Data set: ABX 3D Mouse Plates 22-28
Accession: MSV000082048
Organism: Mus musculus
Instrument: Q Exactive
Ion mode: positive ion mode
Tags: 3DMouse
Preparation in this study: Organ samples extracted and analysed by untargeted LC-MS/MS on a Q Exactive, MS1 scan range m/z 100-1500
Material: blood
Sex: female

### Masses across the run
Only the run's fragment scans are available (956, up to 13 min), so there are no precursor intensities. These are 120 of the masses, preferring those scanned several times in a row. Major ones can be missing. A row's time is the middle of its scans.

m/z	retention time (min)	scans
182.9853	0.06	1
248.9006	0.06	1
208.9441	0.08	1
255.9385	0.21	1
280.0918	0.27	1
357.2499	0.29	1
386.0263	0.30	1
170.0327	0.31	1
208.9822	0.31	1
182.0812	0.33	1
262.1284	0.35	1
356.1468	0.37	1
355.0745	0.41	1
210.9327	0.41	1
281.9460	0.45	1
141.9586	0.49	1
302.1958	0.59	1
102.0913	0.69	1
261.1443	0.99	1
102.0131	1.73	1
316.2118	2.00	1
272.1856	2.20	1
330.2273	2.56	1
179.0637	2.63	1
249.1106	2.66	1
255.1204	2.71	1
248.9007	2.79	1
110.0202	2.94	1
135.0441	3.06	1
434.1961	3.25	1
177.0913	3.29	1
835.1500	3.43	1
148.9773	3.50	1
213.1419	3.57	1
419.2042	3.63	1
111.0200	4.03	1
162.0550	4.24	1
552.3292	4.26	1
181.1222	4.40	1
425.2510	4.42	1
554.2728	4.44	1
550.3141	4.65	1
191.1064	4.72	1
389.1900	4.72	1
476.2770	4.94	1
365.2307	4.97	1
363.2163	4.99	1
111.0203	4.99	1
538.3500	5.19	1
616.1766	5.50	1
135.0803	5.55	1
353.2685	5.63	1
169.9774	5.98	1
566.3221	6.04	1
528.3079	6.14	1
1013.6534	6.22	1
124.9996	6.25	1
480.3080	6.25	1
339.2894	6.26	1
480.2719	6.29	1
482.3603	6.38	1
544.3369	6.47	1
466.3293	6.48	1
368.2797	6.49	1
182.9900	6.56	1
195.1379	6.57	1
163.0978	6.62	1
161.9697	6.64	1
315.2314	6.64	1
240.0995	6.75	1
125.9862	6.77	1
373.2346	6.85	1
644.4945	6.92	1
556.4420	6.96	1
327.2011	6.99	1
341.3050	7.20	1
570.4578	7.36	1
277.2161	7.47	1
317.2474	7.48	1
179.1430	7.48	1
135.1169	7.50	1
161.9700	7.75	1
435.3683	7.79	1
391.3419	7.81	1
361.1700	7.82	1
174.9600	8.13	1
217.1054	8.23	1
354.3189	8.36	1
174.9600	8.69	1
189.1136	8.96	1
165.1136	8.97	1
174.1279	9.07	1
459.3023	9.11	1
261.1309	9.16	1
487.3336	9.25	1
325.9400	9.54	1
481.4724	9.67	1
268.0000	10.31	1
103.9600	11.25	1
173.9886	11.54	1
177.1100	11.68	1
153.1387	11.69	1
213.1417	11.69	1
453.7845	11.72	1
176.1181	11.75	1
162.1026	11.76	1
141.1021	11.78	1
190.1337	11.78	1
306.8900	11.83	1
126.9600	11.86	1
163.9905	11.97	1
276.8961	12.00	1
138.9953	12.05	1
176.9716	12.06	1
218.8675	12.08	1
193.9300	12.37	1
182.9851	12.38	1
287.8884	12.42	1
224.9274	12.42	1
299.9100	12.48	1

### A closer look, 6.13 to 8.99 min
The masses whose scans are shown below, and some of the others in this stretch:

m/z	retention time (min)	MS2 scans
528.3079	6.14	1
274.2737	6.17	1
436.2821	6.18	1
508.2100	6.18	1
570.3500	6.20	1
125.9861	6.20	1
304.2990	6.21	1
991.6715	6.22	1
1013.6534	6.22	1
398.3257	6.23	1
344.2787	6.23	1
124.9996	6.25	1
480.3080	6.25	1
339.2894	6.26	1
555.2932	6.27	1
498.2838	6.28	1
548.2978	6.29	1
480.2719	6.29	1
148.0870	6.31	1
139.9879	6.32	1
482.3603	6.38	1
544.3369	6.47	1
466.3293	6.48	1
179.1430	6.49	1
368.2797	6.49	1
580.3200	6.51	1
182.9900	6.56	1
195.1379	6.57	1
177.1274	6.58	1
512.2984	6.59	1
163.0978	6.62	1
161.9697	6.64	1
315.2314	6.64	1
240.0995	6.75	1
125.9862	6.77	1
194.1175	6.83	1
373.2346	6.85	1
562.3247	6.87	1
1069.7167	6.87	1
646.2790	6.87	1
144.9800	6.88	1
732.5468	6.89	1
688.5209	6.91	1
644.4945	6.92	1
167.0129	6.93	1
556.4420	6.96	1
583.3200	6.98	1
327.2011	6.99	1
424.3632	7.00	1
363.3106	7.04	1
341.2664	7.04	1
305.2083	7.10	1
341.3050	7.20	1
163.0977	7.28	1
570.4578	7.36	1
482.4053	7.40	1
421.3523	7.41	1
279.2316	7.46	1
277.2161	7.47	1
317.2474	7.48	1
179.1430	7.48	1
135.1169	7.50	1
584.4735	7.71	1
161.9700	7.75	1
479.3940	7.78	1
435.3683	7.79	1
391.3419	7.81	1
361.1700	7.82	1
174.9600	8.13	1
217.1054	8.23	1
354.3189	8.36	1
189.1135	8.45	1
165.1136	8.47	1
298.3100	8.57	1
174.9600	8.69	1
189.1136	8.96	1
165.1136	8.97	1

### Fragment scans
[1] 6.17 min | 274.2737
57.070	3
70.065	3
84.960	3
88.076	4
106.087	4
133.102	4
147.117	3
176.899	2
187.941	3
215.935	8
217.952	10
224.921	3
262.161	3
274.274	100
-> Ion formula C16H36NO2+; adduct and structure open.

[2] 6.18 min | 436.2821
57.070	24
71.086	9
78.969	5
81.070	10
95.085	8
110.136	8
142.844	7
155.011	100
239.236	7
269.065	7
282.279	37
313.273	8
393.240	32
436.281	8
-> Probably LPE 16:0, C21H44NO7P, as [M+H-H2O]+.
Peak assignments: m/z 57.070 C4H9+ | m/z 71.086 C5H11+ | m/z 81.070 C6H9+ | m/z 95.085 C7H11+ | m/z 155.011 C3H8O5P+ | m/z 239.236 C16H31O+ | m/z 282.279 C18H36NO+ | m/z 313.273 C19H37O3+ | m/z 393.240 C19H38O6P+ (C2H5N lost) | m/z 436.281 C21H43NO6P+ precursor

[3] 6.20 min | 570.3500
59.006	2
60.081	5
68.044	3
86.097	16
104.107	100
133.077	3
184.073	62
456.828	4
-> Fragments with one fitting formula: 104.107 C5H14NO+, 86.097 C5H12N+, 60.081 C3H10N+.

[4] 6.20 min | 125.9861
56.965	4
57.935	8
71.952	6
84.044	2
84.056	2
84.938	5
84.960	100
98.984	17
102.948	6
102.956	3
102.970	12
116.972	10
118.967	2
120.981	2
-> Reads as inorganic or metal-containing ion.

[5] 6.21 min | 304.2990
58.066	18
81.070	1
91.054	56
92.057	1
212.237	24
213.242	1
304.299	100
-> [M]+ of C21H38N; probably Benzododecinium, CCCCCCCCCCCC[N+](C)(C)Cc1ccccc1 or a near isomer. Likely class: Benzene and substituted derivatives.
Peak assignments: m/z 58.066 C3H8N+ | m/z 91.054 C7H7+ | m/z 212.237 C14H30N+ (C7H8 lost) | m/z 304.299 C21H38N+ precursor

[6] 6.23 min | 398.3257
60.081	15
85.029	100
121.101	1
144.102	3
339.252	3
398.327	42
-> Level 3: CAR 16:1 | C23H43NO4 | [M+H]+.
Peak assignments: m/z 60.081 C3H10N+ | m/z 85.029 C4H5O2+ | m/z 398.327 C23H44NO4+ precursor

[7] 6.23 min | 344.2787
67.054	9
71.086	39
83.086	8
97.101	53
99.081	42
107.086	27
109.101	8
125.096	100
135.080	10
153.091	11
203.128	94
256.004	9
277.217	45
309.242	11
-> Likely formula C19H34O4 ([M+NH4]+, ion C19H38NO4+). Likely class: Fatty Acyls.
Peak assignments: m/z 67.054 C5H7+ | m/z 71.086 C5H11+ | m/z 83.086 C6H11+ | m/z 97.101 C7H13+ | m/z 99.081 C6H11O+ | m/z 107.086 C8H11+ | m/z 109.101 C8H13+ | m/z 125.096 C8H13O+ | m/z 135.080 C9H11O+ | m/z 153.091 C9H13O2+ | m/z 203.128 C10H19O4+ | m/z 277.217 C18H29O2+ | m/z 309.242 C19H33O3+ (H2O + NH3 lost)

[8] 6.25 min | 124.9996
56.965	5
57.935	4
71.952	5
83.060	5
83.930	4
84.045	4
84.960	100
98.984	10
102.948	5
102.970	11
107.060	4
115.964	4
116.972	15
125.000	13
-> Reads as inorganic or metal-containing ion.

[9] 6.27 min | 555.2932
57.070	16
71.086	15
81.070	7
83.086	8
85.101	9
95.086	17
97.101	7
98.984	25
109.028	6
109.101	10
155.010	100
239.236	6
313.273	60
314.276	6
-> Probably LPI 16:0, C25H49O12P, as [M+H-H2O]+.
Peak assignments: m/z 57.070 C4H9+ | m/z 71.086 C5H11+ | m/z 81.070 C6H9+ | m/z 83.086 C6H11+ | m/z 85.101 C6H13+ | m/z 95.086 C7H11+ | m/z 97.101 C7H13+ | m/z 98.984 H4O4P+ | m/z 109.028 C6H5O2+ | m/z 109.101 C8H13+ | m/z 155.010 C3H8O5P+ | m/z 313.273 C19H37O3+

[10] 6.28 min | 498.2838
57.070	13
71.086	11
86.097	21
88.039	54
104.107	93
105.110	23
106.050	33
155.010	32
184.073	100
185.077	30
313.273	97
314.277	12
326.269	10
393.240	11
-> A weak lead: LPS 16:0, C22H44NO9P, [M+H]+.
Peak assignments: m/z 57.070 C4H9+ | m/z 71.086 C5H11+ | m/z 86.097 C5H12N+ | m/z 88.039 C3H6NO2+ | m/z 104.107 C5H14NO+ | m/z 106.050 C3H8NO3+ | m/z 155.010 C3H8O5P+ | m/z 184.073 C5H15NO4P+ | m/z 313.273 C19H37O3+ | m/z 326.269 C19H36NO3+ | m/z 393.240 C19H38O6P+

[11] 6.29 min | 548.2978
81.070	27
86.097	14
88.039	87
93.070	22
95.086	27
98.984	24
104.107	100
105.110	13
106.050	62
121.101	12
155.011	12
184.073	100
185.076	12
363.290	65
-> A weak lead: LPS 20:3, C26H46NO9P, [M+H]+.
Peak assignments: m/z 81.070 C6H9+ | m/z 86.097 C5H12N+ | m/z 88.039 C3H6NO2+ | m/z 93.070 C7H9+ | m/z 95.086 C7H11+ | m/z 98.984 H4O4P+ | m/z 104.107 C5H14NO+ | m/z 106.050 C3H8NO3+ | m/z 121.101 C9H13+ | m/z 155.011 C3H8O5P+ | m/z 184.073 C5H15NO4P+ | m/z 363.290 C23H39O3+

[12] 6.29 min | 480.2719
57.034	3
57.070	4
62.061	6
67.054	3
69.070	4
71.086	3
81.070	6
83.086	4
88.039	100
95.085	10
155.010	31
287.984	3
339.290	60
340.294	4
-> A weak lead: LPS 16:0, C22H44NO9P, [M+H-H2O]+. This ion alone may not settle the call.
Peak assignments: m/z 62.061 C2H8NO+ | m/z 69.070 C5H9+ | m/z 81.070 C6H9+ | m/z 83.086 C6H11+ | m/z 88.039 C3H6NO2+ | m/z 95.085 C7H11+ | m/z 155.010 C3H8O5P+ | m/z 339.290 C21H39O3+

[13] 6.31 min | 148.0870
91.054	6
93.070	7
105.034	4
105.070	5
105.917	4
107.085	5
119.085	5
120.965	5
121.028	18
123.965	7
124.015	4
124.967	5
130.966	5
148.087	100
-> Tentative composition C8H10N3+.

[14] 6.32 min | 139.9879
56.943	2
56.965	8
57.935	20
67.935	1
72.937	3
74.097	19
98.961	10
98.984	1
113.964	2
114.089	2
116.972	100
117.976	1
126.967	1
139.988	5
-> Reads as inorganic or metal-containing ion.

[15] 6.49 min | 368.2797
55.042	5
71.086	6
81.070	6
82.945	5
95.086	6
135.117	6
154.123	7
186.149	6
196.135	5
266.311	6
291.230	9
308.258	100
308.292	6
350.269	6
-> Ion formula C21H38NO4+; adduct and structure open.
Peak assignments: m/z 71.086 C5H11+ | m/z 81.070 C6H9+ | m/z 95.086 C7H11+ | m/z 135.117 C10H15+ | m/z 154.123 C9H16NO+ | m/z 186.149 C10H20NO2+ | m/z 308.258 C19H34NO2+ (C2H4O2 lost) | m/z 350.269 C21H36NO3+ (H2O lost)

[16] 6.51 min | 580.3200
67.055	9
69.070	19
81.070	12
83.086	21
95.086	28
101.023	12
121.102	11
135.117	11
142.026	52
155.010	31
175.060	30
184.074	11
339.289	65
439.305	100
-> Formula candidates: C27H47N3NaO9+ 0.09. Fragments with one fitting formula: 135.117 C10H15+, 121.102 C9H13+, 101.023 C4H5O3+, 95.086 C7H11+, 83.086 C6H11+, 81.070 C6H9+, 69.070 C5H9+, 67.055 C5H7+.

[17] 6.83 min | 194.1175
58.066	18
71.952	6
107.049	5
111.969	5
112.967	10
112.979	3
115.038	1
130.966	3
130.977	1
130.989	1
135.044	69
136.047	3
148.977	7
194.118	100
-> [M]+ of C11H16NO2; best candidate, uncertain: (4-carboxyphenyl)methyl-trimethylazanium, C[N+](C)(C)Cc1ccc(C(=O)O)cc1.
Possible structures for C11H16NO2 [M]+ (probability): 0.52 (4-carboxyphenyl)methyl-trimethylazanium, C[N+](C)(C)Cc1ccc(C(=O)O)cc1 | 0.48 other
Peak assignments: m/z 58.066 C3H8N+ | m/z 107.049 C7H7O+ (C4H9NO lost) | m/z 135.044 C8H7O2+ (C3H9N lost) | m/z 194.118 C11H16NO2+ precursor

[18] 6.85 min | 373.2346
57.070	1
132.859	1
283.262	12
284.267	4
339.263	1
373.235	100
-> Tentative composition C21H34NaO4+. A better scan would help confirm this.

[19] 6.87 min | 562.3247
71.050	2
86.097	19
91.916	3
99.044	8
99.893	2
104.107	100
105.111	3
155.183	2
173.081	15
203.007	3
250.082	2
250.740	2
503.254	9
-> Formula candidates: C31H45N3NaO5+ 0.14. Fragments with one fitting formula: 173.081 C8H13O4+, 104.107 C5H14NO+, 99.044 C5H7O2+, 86.097 C5H12N+.

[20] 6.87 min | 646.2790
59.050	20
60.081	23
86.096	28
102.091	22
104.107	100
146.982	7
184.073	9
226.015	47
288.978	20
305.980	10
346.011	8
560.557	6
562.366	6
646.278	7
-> Fragments with one fitting formula: 104.107 C5H14NO+, 102.091 C5H12NO+, 86.096 C5H12N+, 60.081 C3H10N+, 59.050 C3H7O+.

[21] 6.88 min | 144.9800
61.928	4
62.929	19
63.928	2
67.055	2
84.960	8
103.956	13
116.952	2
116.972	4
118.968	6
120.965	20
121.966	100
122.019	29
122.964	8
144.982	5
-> Reads as inorganic or metal-containing ion.

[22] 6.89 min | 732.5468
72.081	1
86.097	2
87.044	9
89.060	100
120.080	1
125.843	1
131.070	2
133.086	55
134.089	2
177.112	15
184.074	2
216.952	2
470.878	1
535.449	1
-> Tentatively CCCCCCCCCCCCOCCOCCOCCOCCOCCOCCOCCOCCOCCOCCOCCOCCO or a related isomer (C36H74O13, [M+NH4]+). Likely class: Organooxygen compounds.
Peak assignments: m/z 87.044 C4H7O2+ | m/z 89.060 C4H9O2+ | m/z 133.086 C6H13O3+ | m/z 177.112 C8H17O4+

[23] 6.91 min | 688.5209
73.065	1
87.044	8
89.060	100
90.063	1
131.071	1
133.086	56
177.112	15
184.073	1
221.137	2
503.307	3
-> Likely formula C34H70O12 ([M+NH4]+, ion C34H74NO12+). Likely class: Organooxygen compounds.
Possible structures for C34H70O12 [M+NH4]+ (probability): 0.36 CCCCCCCCCCCCOCCOCCOCCOCCOCCOCCOCCOCCOCCOCCOCCO | 0.04 CCCCCCCCCCC(C)OCCOCCOCCOCCOCCOCCOCCOCCOCCOCCOCCO (in silico) | 0.60 other
Peak assignments: m/z 87.044 C4H7O2+ | m/z 89.060 C4H9O2+ | m/z 133.086 C6H13O3+ | m/z 177.112 C8H17O4+

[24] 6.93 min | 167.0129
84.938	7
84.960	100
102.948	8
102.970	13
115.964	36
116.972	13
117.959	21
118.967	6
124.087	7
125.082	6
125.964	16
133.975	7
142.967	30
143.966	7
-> Reads as inorganic or metal-containing ion.

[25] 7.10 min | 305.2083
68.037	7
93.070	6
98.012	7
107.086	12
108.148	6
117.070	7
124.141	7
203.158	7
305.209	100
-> Likely formula C17H30O3 ([M+Na]+, ion C17H30NaO3+). This ion alone may not settle the call.
Peak assignments: m/z 93.070 C7H9+ | m/z 107.086 C8H11+ | m/z 117.070 C9H9+ | m/z 305.209 C17H30NaO3+ precursor

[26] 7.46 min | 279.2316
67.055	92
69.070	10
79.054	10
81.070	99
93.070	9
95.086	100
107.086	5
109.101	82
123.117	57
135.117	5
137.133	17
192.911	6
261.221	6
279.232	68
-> Ion formula C18H31O2+; adduct and structure open. Likely class: Fatty Acyls.
Peak assignments: m/z 67.055 C5H7+ | m/z 69.070 C5H9+ | m/z 79.054 C6H7+ | m/z 81.070 C6H9+ | m/z 93.070 C7H9+ | m/z 95.086 C7H11+ | m/z 107.086 C8H11+ | m/z 109.101 C8H13+ | m/z 123.117 C9H15+ | m/z 135.117 C10H15+ | m/z 137.133 C10H17+ | m/z 261.221 C18H29O+ (H2O lost) | m/z 279.232 C18H31O2+ precursor

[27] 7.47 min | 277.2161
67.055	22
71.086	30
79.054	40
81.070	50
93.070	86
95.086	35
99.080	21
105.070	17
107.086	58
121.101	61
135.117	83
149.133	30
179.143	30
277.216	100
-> Ion formula C18H29O2+; adduct and structure open. May be an in-source fragment.
Peak assignments: m/z 67.055 C5H7+ | m/z 71.086 C5H11+ | m/z 79.054 C6H7+ | m/z 81.070 C6H9+ | m/z 93.070 C7H9+ | m/z 95.086 C7H11+ | m/z 99.080 C6H11O+ | m/z 105.070 C8H9+ | m/z 107.086 C8H11+ | m/z 121.101 C9H13+ | m/z 135.117 C10H15+ | m/z 149.133 C11H17+ | m/z 179.143 C12H19O+ (C6H10O lost) | m/z 277.216 C18H29O2+ precursor

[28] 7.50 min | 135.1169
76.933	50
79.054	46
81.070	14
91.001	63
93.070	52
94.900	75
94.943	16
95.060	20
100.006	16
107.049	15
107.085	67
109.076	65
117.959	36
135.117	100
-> Ion formula C10H15+; adduct and structure open.

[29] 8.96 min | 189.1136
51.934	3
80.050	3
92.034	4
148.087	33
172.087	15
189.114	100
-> Ion formula C10H13N4+; adduct and structure open.
Peak assignments: m/z 80.050 C5H6N+ | m/z 148.087 C8H10N3+ (C2H3N lost) | m/z 172.087 C10H10N3+ (NH3 lost) | m/z 189.114 C10H13N4+ precursor

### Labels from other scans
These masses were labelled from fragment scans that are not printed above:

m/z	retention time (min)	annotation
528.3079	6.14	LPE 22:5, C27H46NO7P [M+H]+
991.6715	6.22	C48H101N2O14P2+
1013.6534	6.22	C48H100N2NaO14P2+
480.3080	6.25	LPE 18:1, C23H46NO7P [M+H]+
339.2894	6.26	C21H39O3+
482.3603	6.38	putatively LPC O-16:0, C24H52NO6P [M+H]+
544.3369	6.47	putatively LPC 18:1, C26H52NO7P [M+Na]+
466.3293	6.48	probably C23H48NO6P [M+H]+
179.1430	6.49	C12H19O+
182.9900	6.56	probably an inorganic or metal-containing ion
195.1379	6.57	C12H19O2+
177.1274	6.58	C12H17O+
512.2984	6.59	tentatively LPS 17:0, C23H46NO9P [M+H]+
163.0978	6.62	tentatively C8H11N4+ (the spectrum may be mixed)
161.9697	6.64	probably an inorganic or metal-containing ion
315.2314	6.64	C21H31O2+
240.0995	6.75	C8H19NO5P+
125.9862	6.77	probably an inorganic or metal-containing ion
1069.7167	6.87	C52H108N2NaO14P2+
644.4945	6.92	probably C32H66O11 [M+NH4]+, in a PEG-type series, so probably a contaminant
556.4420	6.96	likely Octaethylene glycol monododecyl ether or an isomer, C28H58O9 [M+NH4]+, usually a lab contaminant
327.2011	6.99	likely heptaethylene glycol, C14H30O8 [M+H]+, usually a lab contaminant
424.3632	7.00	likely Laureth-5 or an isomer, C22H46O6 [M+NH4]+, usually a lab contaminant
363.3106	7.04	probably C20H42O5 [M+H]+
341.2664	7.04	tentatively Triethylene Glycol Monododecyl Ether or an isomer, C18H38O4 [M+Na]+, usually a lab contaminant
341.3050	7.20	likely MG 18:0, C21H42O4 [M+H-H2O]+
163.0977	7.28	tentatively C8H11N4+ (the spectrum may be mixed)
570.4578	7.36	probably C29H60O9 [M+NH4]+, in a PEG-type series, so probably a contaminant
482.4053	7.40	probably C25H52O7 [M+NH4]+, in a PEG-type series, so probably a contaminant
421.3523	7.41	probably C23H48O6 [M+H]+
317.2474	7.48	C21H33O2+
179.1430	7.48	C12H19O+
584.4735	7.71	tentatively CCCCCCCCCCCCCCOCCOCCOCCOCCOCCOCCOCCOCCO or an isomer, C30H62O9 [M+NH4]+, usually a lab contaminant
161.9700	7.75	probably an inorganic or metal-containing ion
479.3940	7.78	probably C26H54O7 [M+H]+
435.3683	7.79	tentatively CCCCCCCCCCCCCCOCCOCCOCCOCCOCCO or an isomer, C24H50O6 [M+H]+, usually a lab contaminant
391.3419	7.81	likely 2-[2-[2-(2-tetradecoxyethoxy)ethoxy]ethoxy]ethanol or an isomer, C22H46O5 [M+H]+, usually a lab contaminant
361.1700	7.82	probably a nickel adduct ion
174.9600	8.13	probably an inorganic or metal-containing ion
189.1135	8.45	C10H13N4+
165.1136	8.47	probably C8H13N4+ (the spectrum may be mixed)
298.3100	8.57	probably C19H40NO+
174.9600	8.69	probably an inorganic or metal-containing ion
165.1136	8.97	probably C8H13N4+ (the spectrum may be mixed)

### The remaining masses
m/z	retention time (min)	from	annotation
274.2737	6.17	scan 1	probably C16H36NO2+
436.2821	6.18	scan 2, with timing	likely LPE 16:0, C21H44NO7P [M+H-H2O]+, though it may just be [M+K]+ of the molecule that gives 398.3257 (CAR 16:1)
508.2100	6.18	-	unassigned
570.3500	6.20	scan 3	unassigned
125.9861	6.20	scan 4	probably an inorganic or metal-containing ion
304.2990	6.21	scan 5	likely Benzododecinium or an isomer, C21H38N [M]+, usually a lab contaminant
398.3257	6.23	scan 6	CAR 16:1, C23H43NO4 [M+H]+
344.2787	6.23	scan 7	probably C19H34O4 [M+NH4]+
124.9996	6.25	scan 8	probably an inorganic or metal-containing ion
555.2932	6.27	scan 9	likely LPI 16:0, C25H49O12P [M+H-H2O]+
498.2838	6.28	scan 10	tentatively LPS 16:0, C22H44NO9P [M+H]+
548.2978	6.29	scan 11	tentatively LPS 20:3, C26H46NO9P [M+H]+
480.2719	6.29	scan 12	tentatively LPS 16:0, C22H44NO9P [M+H-H2O]+
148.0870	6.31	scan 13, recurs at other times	tentatively C8H10N3+ (perhaps background, or a peak's tail)
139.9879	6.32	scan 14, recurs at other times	probably an inorganic or metal-containing ion (perhaps background, or a peak's tail)
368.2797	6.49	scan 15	C21H38NO4+
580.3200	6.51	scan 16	unassigned
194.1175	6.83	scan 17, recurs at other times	tentatively (4-carboxyphenyl)methyl-trimethylazanium, C11H16NO2 [M]+, usually a lab contaminant (perhaps background, or a peak's tail)
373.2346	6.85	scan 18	tentatively C21H34NaO4+
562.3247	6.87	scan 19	unassigned
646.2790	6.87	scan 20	unassigned
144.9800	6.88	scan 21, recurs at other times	probably an inorganic or metal-containing ion (perhaps background, or a peak's tail)
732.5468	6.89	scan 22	tentatively CCCCCCCCCCCCOCCOCCOCCOCCOCCOCCOCCOCCOCCOCCOCCOCCO or an isomer, C36H74O13 [M+NH4]+, usually a lab contaminant
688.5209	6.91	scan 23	probably C34H70O12 [M+NH4]+, in a PEG-type series, so probably a contaminant
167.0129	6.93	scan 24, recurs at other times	probably an inorganic or metal-containing ion (perhaps background, or a peak's tail)
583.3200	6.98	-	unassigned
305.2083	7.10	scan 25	probably C17H30O3 [M+Na]+
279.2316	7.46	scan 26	C18H31O2+
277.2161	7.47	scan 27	C18H29O2+
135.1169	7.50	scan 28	probably C10H15+
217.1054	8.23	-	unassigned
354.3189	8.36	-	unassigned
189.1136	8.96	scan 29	C10H13N4+